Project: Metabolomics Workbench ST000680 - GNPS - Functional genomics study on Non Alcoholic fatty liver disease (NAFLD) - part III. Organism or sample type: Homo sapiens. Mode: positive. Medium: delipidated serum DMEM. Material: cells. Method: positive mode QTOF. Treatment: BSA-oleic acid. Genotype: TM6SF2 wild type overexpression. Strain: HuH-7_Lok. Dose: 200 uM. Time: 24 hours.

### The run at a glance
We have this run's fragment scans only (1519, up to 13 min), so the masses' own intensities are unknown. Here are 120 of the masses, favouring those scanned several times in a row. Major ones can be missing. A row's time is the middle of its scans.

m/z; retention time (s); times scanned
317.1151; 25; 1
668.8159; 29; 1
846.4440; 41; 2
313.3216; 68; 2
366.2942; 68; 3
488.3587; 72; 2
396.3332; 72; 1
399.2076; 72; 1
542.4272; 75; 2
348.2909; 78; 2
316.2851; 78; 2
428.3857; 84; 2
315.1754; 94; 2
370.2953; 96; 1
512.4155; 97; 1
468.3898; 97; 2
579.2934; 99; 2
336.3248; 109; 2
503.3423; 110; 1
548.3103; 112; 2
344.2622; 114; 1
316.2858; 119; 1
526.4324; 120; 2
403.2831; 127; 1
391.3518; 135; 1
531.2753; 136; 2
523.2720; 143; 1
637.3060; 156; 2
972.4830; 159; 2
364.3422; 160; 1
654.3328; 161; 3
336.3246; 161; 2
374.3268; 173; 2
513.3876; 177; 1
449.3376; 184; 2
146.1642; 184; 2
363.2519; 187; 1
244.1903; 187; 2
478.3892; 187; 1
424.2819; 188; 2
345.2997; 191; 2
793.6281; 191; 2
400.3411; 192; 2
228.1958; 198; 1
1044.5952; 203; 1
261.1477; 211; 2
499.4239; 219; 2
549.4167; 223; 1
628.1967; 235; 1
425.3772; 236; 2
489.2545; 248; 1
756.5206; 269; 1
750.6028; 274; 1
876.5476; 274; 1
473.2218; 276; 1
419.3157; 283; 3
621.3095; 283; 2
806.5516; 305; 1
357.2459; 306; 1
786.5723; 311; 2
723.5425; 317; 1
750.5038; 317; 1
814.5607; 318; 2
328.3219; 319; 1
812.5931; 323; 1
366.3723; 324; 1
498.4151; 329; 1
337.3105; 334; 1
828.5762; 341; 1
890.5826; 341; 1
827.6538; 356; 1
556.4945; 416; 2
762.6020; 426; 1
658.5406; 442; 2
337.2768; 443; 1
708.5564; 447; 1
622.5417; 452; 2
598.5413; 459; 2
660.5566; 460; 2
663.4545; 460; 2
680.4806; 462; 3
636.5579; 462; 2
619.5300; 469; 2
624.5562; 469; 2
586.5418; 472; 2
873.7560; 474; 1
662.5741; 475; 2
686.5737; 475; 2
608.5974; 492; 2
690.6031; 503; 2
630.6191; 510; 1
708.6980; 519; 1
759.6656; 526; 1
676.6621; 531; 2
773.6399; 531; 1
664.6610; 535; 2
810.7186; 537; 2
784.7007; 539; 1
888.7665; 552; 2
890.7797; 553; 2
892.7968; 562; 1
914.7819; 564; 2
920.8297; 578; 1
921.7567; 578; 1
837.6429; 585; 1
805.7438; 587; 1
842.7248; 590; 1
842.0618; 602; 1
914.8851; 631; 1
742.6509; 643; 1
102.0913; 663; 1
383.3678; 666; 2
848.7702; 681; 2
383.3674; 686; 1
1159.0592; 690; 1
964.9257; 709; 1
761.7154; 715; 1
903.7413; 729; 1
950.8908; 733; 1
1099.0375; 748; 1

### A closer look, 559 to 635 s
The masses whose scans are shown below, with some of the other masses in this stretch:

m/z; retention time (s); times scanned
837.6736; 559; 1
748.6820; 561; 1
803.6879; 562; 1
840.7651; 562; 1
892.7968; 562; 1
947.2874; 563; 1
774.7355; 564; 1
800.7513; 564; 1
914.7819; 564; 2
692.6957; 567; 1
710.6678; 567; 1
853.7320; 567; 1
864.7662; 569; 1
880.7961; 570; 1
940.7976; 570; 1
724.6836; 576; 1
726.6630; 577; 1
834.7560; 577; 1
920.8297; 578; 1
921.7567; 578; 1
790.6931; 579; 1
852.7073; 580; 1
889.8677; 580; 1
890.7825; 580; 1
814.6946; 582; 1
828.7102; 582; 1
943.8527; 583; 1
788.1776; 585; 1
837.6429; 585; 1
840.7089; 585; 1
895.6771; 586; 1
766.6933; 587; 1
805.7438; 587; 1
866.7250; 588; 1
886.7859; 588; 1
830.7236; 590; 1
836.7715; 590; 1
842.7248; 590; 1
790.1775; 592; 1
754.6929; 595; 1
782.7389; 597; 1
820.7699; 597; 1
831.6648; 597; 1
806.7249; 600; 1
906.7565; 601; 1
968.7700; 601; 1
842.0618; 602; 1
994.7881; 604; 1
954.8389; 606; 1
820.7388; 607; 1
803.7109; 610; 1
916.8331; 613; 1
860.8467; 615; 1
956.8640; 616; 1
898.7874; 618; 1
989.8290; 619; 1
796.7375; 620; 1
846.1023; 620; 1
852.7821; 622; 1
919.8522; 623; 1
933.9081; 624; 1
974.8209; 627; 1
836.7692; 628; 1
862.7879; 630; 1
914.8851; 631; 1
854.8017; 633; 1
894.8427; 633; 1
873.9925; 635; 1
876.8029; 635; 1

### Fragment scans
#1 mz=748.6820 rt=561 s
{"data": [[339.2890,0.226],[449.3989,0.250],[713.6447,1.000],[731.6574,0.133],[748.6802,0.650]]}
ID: Fragments are those of a diacylglycerol. Mass fits DG 18:1_26:2, C47H86O5, as [M+NH4]+.
Peaks:
339.2890 C21H39O3+
449.3989 C29H53O3+
713.6447 C47H85O4+ loss of H2O + NH3
731.6574 C47H87O5+ loss of NH3
748.6802 precursor

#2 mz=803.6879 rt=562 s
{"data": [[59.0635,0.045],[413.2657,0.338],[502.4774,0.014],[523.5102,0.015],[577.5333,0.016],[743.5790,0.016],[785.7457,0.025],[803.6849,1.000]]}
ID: Composition C49H91N2O6+; not identified further. This ion alone may not settle the call.
Peaks:
413.2657 C21H37N2O6+
803.6849 precursor

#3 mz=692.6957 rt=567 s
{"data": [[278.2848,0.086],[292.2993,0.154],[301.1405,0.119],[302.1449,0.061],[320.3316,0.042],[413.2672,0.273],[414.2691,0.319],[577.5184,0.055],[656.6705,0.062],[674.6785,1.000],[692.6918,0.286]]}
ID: Lipid Cer 45:1;O2 (C45H89NO3, [M+H]+); chains and positions are not fixed.
Peaks:
278.2848 C19H36N+
292.2993 C20H38N+
320.3316 C22H42N+
656.6705 C45H86NO+ loss of 2 H2O
674.6785 C45H88NO2+ loss of H2O
692.6918 precursor

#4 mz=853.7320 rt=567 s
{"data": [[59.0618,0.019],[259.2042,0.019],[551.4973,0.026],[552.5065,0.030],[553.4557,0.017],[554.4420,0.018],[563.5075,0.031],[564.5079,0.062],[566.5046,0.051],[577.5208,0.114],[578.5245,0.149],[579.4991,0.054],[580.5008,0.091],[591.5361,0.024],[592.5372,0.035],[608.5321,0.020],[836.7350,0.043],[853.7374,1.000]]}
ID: Tentative composition C51H98NO8+.

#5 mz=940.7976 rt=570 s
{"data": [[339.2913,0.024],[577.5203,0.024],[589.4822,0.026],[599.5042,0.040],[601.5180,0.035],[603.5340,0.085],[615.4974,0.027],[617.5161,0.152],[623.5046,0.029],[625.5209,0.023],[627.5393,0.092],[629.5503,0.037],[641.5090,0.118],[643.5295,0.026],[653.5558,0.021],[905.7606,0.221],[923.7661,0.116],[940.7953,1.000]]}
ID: Composition C59H106NO7+; not identified further.
Peaks:
339.2913 C24H37N+•
577.5203 C37H69O4+
589.4822 C37H65O5+
599.5042 C39H67O4+
601.5180 C39H69O4+
603.5340 C39H71O4+
615.4974 C39H67O5+
617.5161 C39H69O5+
623.5046 C41H67O4+
625.5209 C41H69O4+
629.5503 C41H73O4+
643.5295 C41H71O5+
905.7606 C59H101O6+ loss of H2O + NH3
923.7661 C59H103O7+ loss of NH3
940.7953 precursor

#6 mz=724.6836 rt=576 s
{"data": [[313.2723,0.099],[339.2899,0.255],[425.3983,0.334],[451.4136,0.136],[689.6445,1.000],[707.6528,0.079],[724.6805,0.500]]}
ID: diacylglycerol; DG 42:1; C45H86O5; [M+NH4]+.
Peaks:
313.2723 C19H37O3+
339.2899 C21H39O3+
425.3983 C27H53O3+
451.4136 C29H55O3+
689.6445 C45H85O4+ loss of H2O + NH3
707.6528 C45H87O5+ loss of NH3
724.6805 precursor

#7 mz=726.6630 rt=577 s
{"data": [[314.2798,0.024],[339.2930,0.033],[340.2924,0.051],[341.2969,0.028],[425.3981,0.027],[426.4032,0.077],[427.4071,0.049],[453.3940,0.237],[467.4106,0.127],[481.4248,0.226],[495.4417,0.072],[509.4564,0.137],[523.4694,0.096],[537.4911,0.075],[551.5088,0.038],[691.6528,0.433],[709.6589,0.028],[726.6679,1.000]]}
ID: triacylglycerol; TG 41:0; C44H84O6; [M+NH4]+.
Peaks:
425.3981 C27H53O3+
453.3940 C28H53O4+
467.4106 C29H55O4+
481.4248 C30H57O4+
495.4417 C31H59O4+
509.4564 C32H61O4+
523.4694 C33H63O4+
726.6679 precursor

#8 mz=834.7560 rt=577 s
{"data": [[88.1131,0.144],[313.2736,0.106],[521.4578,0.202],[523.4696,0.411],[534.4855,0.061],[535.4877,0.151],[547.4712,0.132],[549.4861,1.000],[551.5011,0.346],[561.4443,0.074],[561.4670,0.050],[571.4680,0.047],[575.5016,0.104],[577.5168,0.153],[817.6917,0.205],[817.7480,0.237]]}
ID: The ion is best explained as C52H100NO6+.
Peaks:
313.2736 C19H37O3+
521.4578 C33H61O4+
523.4696 C33H63O4+
534.4855 C34H64NO3+
547.4712 C35H63O4+
549.4861 C35H65O4+
551.5011 C35H67O4+
575.5016 C37H67O4+
577.5168 C37H69O4+
817.7480 C52H99NO5+•

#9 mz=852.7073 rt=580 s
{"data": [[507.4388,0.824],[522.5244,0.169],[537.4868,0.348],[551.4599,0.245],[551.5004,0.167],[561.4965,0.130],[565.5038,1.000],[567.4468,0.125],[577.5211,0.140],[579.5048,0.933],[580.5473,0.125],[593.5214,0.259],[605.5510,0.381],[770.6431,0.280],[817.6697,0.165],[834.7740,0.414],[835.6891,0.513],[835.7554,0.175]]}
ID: Composition C54H94NO6+; not identified further.
Peaks:
507.4388 C32H59O4+
522.5244 C34H68NO2+
537.4868 C34H65O4+
551.5004 C35H67O4+
567.4468 C33H61NO6+•
580.5473 C40H70NO+
605.5510 C39H73O4+
770.6431 C52H84NO3+
817.6697 C54H89O5+ loss of H2O + NH3

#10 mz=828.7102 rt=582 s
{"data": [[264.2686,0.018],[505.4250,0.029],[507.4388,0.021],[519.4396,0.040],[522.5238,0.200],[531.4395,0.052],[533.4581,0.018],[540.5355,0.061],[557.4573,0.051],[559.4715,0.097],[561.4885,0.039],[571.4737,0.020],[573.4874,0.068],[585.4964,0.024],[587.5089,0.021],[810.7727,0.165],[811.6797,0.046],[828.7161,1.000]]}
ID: The ion is best explained as C52H94NO6+.
Peaks:
264.2686 C18H34N+
505.4250 C32H57O4+
507.4388 C32H59O4+
519.4396 C33H59O4+
522.5238 C34H68NO2+
531.4395 C34H59O4+
533.4581 C34H61O4+
540.5355 C34H70NO3+
557.4573 C36H61O4+
559.4715 C36H63O4+
561.4885 C36H65O4+
571.4737 C37H63O4+
573.4874 C37H65O4+
811.6797 C52H91O6+ loss of NH3
828.7161 precursor

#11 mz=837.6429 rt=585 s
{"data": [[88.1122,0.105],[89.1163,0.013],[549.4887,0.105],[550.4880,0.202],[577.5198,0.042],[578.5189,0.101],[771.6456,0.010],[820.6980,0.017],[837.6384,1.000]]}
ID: Tentative composition C51H90KO6+. This ion alone may not settle the call.
Peaks:
549.4887 C35H65O4+
550.4880 C37H67K+•
577.5198 C37H69O4+
578.5189 C39H71K+•
771.6456 C49H87O6+ loss of C2H3K
837.6384 precursor

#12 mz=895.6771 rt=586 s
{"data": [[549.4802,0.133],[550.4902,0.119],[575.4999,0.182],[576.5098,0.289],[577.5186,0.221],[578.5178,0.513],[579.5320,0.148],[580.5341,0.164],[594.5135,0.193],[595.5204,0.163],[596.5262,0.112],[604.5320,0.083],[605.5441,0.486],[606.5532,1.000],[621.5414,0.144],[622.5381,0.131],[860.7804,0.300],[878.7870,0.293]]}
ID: Tentative composition C57H92NaO6+.

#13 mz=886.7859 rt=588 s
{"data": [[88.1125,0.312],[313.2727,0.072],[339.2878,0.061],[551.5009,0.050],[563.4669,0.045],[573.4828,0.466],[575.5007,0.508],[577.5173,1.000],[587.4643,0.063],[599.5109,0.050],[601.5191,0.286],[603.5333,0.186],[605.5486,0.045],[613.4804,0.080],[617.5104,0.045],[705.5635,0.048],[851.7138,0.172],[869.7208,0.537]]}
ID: Composition C56H104NO6+; not identified further.
Peaks:
313.2727 C19H37O3+
339.2878 C21H39O3+
551.5009 C35H67O4+
563.4669 C35H63O5+
575.5007 C37H67O4+
577.5173 C37H69O4+
587.4643 C37H63O5+
601.5191 C39H69O4+
603.5333 C39H71O4+
605.5486 C39H73O4+
617.5104 C39H69O5+

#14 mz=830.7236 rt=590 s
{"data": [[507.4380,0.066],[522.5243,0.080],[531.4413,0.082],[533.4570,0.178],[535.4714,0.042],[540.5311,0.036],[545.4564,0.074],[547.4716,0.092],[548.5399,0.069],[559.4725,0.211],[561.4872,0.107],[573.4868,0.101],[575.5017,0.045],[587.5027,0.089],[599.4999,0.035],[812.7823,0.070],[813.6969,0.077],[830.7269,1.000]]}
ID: Composition C52H96NO6+; not identified further.
Peaks:
507.4380 C32H59O4+
522.5243 C34H68NO2+
531.4413 C34H59O4+
533.4570 C34H61O4+
535.4714 C34H63O4+
545.4564 C35H61O4+
547.4716 C35H63O4+
548.5399 C36H70NO2+
559.4725 C36H63O4+
561.4872 C36H65O4+
573.4868 C37H65O4+
575.5017 C37H67O4+
587.5027 C38H67O4+
599.4999 C39H67O4+
813.6969 C52H93O6+ loss of NH3
830.7269 precursor

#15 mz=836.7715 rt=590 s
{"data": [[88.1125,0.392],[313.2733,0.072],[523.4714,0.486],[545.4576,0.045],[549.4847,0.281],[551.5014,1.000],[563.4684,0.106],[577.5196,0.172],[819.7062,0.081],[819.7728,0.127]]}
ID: Composition C52H102NO6+; not identified further. Likely class: Glycerolipids.
Peaks:
313.2733 C19H37O3+
523.4714 C33H63O4+
549.4847 C35H65O4+
551.5014 C35H67O4+
577.5196 C37H69O4+

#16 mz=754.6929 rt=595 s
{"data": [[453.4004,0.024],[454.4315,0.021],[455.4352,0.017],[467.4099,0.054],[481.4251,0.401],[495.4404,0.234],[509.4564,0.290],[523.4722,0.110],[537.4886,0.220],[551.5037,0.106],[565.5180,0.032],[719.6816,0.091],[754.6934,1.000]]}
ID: Composition C46H92NO6+; not identified further. Likely class: Glycerolipids.
Peaks:
467.4099 C29H55O4+
481.4251 C30H57O4+
495.4404 C31H59O4+
509.4564 C32H61O4+
523.4722 C33H63O4+
537.4886 C34H65O4+
551.5037 C35H67O4+
565.5180 C36H69O4+
754.6934 precursor

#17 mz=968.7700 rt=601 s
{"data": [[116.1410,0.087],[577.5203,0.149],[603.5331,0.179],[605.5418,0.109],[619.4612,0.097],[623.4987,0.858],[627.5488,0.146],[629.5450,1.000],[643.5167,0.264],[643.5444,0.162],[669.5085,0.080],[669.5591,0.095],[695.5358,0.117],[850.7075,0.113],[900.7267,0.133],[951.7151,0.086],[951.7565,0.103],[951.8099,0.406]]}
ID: Tentative composition C63H102NO6+.

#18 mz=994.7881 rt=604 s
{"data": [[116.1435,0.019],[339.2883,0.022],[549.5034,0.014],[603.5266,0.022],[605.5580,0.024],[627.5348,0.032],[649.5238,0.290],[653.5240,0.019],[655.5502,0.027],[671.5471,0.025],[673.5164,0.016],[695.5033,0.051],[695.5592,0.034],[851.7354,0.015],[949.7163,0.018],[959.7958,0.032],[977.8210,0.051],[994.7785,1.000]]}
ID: Precursor ion composition C65H104NO6+; no structure assigned.
Peaks:
116.1435 C7H18N+
339.2883 C21H39O3+
549.5034 C39H65O+
627.5348 C41H71O4+
673.5164 C45H69O4+
695.5033 C47H67O4+
695.5592 C45H75O5+
994.7785 precursor

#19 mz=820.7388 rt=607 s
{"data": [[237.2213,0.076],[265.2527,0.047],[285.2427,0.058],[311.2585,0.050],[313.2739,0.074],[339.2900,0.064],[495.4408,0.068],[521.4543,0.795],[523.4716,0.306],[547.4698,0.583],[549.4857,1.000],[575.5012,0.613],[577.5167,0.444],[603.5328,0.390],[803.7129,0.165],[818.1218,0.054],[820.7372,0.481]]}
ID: [M+NH4]+ of TG 48:2, C51H94O6 (rule-based lipid annotation).
Peaks:
237.2213 C16H29O+
265.2527 C18H33O+
285.2427 C17H33O3+
311.2585 C19H35O3+
313.2739 C19H37O3+
339.2900 C21H39O3+
495.4408 C31H59O4+
521.4543 C33H61O4+
523.4716 C33H63O4+
547.4698 C35H63O4+
549.4857 C35H65O4+
575.5012 C37H67O4+
577.5167 C37H69O4+
603.5328 C39H71O4+
803.7129 C51H95O6+ loss of NH3
820.7372 precursor

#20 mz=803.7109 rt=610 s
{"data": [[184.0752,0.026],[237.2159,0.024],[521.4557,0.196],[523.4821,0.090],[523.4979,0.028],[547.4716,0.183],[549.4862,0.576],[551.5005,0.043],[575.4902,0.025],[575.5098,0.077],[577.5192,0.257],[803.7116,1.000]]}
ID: Comes out with scan 19, and the two masses fit one molecule, C51H94O6, as [M+NH4]+ there and [M+H]+ here. The ion is then C51H95O6+.
Peaks:
521.4557 C33H61O4+
547.4716 C35H63O4+
549.4862 C35H65O4+
551.5005 C35H67O4+
577.5192 C37H69O4+
803.7116 precursor

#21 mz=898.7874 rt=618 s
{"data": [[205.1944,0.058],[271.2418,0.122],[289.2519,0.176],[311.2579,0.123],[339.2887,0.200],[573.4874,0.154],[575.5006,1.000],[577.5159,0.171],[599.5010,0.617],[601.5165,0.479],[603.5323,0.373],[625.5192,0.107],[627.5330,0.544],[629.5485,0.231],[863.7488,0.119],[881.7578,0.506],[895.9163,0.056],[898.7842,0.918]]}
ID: Lipid: TG 54:5 (C57H100O6, [M+NH4]+).
Peaks:
205.1944 C15H25+
271.2418 C20H31+
289.2519 C20H33O+
311.2579 C19H35O3+
339.2887 C21H39O3+
573.4874 C37H65O4+
575.5006 C37H67O4+
577.5159 C37H69O4+
599.5010 C39H67O4+
601.5165 C39H69O4+
603.5323 C39H71O4+
625.5192 C41H69O4+
627.5330 C41H71O4+
629.5485 C41H73O4+
863.7488 C57H99O5+ loss of H2O + NH3
881.7578 C57H101O6+ loss of NH3
898.7842 precursor

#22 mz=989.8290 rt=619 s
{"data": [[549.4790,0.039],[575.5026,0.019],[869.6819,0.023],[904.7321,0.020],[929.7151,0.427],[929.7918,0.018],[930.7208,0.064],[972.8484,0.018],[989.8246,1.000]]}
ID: Composition C63H109N2O6+; not identified further. This ion alone may not settle the call.

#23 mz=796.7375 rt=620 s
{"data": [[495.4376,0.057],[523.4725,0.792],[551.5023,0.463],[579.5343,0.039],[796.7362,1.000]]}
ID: Level 3: TG 46:0 | C49H94O6 | [M+NH4]+.
Peaks:
523.4725 C33H63O4+
551.5023 C35H67O4+
579.5343 C37H71O4+
796.7362 precursor

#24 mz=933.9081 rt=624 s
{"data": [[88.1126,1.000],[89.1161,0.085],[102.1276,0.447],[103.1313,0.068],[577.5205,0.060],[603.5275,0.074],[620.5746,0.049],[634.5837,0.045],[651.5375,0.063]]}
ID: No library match. Formula: undetermined. By mass alone: 102.1276 C6H16N+, 88.1126 C5H14N+.

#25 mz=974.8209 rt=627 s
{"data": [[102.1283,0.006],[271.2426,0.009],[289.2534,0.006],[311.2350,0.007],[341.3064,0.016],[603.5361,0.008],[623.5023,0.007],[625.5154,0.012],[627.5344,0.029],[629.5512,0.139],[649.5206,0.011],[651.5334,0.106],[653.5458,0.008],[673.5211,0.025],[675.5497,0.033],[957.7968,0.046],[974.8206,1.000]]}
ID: Level 3: TG 60:9 | C63H104O6 | [M+NH4]+.
Peaks:
102.1283 C6H16N+
271.2426 C20H31+
289.2534 C20H33O+
311.2350 C22H31O+
341.3064 C21H41O3+
603.5361 C39H71O4+
623.5023 C41H67O4+
625.5154 C41H69O4+
627.5344 C41H71O4+
629.5512 C41H73O4+
649.5206 C43H69O4+
651.5334 C43H71O4+
673.5211 C45H69O4+
974.8206 precursor

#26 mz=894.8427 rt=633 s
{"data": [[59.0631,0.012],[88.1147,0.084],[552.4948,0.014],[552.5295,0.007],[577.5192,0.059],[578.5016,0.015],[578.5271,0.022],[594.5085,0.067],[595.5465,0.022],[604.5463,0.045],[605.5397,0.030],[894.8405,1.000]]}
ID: Tentative composition C56H110NO6+. What was isolated is the M+2 isotope of that ion.

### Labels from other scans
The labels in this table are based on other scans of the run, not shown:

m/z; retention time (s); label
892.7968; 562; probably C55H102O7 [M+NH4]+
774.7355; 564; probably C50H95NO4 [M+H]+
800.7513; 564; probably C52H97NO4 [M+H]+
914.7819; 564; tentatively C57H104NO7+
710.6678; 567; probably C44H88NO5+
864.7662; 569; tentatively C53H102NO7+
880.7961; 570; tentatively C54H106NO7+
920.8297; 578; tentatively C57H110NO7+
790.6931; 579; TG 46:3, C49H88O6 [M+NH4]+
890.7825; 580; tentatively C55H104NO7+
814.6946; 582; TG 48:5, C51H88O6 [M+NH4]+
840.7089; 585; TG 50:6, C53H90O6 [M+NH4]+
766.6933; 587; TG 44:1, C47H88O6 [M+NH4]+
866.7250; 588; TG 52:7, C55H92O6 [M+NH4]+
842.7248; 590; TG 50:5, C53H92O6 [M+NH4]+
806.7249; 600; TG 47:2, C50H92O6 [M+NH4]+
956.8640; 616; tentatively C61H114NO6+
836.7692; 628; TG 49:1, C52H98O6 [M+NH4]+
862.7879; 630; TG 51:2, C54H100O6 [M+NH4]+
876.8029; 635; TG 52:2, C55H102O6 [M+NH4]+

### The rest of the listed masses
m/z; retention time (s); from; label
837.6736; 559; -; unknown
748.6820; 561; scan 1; DG 18:1_26:2, C47H86O5 [M+NH4]+
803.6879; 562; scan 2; probably C49H91N2O6+
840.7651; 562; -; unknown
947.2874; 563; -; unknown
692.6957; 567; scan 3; Cer 45:1;O2, C45H89NO3 [M+H]+
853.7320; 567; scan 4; perhaps an isotope peak of C51H98NO8+
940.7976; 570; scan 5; C59H106NO7+
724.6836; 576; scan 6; DG 42:1, C45H86O5 [M+NH4]+
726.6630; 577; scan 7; TG 41:0, C44H84O6 [M+NH4]+
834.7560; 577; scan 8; C52H100NO6+
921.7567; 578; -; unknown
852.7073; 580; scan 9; C54H94NO6+
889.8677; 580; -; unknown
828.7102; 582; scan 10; C52H94NO6+
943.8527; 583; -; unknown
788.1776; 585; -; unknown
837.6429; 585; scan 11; tentatively C51H90KO6+
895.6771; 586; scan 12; tentatively C57H92NaO6+
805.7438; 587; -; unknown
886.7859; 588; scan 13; C56H104NO6+
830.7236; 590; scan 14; C52H96NO6+
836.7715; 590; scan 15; C52H102NO6+
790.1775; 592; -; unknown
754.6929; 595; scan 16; C46H92NO6+
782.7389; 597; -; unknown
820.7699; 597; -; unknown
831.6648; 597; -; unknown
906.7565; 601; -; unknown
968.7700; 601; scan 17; tentatively C63H102NO6+
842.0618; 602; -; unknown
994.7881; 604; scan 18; C65H104NO6+
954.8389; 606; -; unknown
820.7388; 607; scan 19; TG 48:2, C51H94O6 [M+NH4]+
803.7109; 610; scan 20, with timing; probably [M+H]+ of the molecule that gives 820.7388 (TG 48:2)
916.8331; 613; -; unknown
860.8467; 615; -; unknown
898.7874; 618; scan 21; TG 54:5, C57H100O6 [M+NH4]+
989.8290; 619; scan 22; probably C63H109N2O6+
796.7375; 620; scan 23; TG 46:0, C49H94O6 [M+NH4]+
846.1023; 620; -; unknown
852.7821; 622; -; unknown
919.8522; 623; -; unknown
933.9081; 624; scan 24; unknown
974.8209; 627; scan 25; TG 60:9, C63H104O6 [M+NH4]+
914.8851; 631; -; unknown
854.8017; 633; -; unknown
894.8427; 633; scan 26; perhaps an isotope peak of C56H110NO6+
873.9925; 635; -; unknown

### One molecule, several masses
- At 607 s, 2 masses probably come from one molecule, TG 48:2 (C51H94O6): 820.7388 [M+NH4]+ and 803.7109 [M+H]+.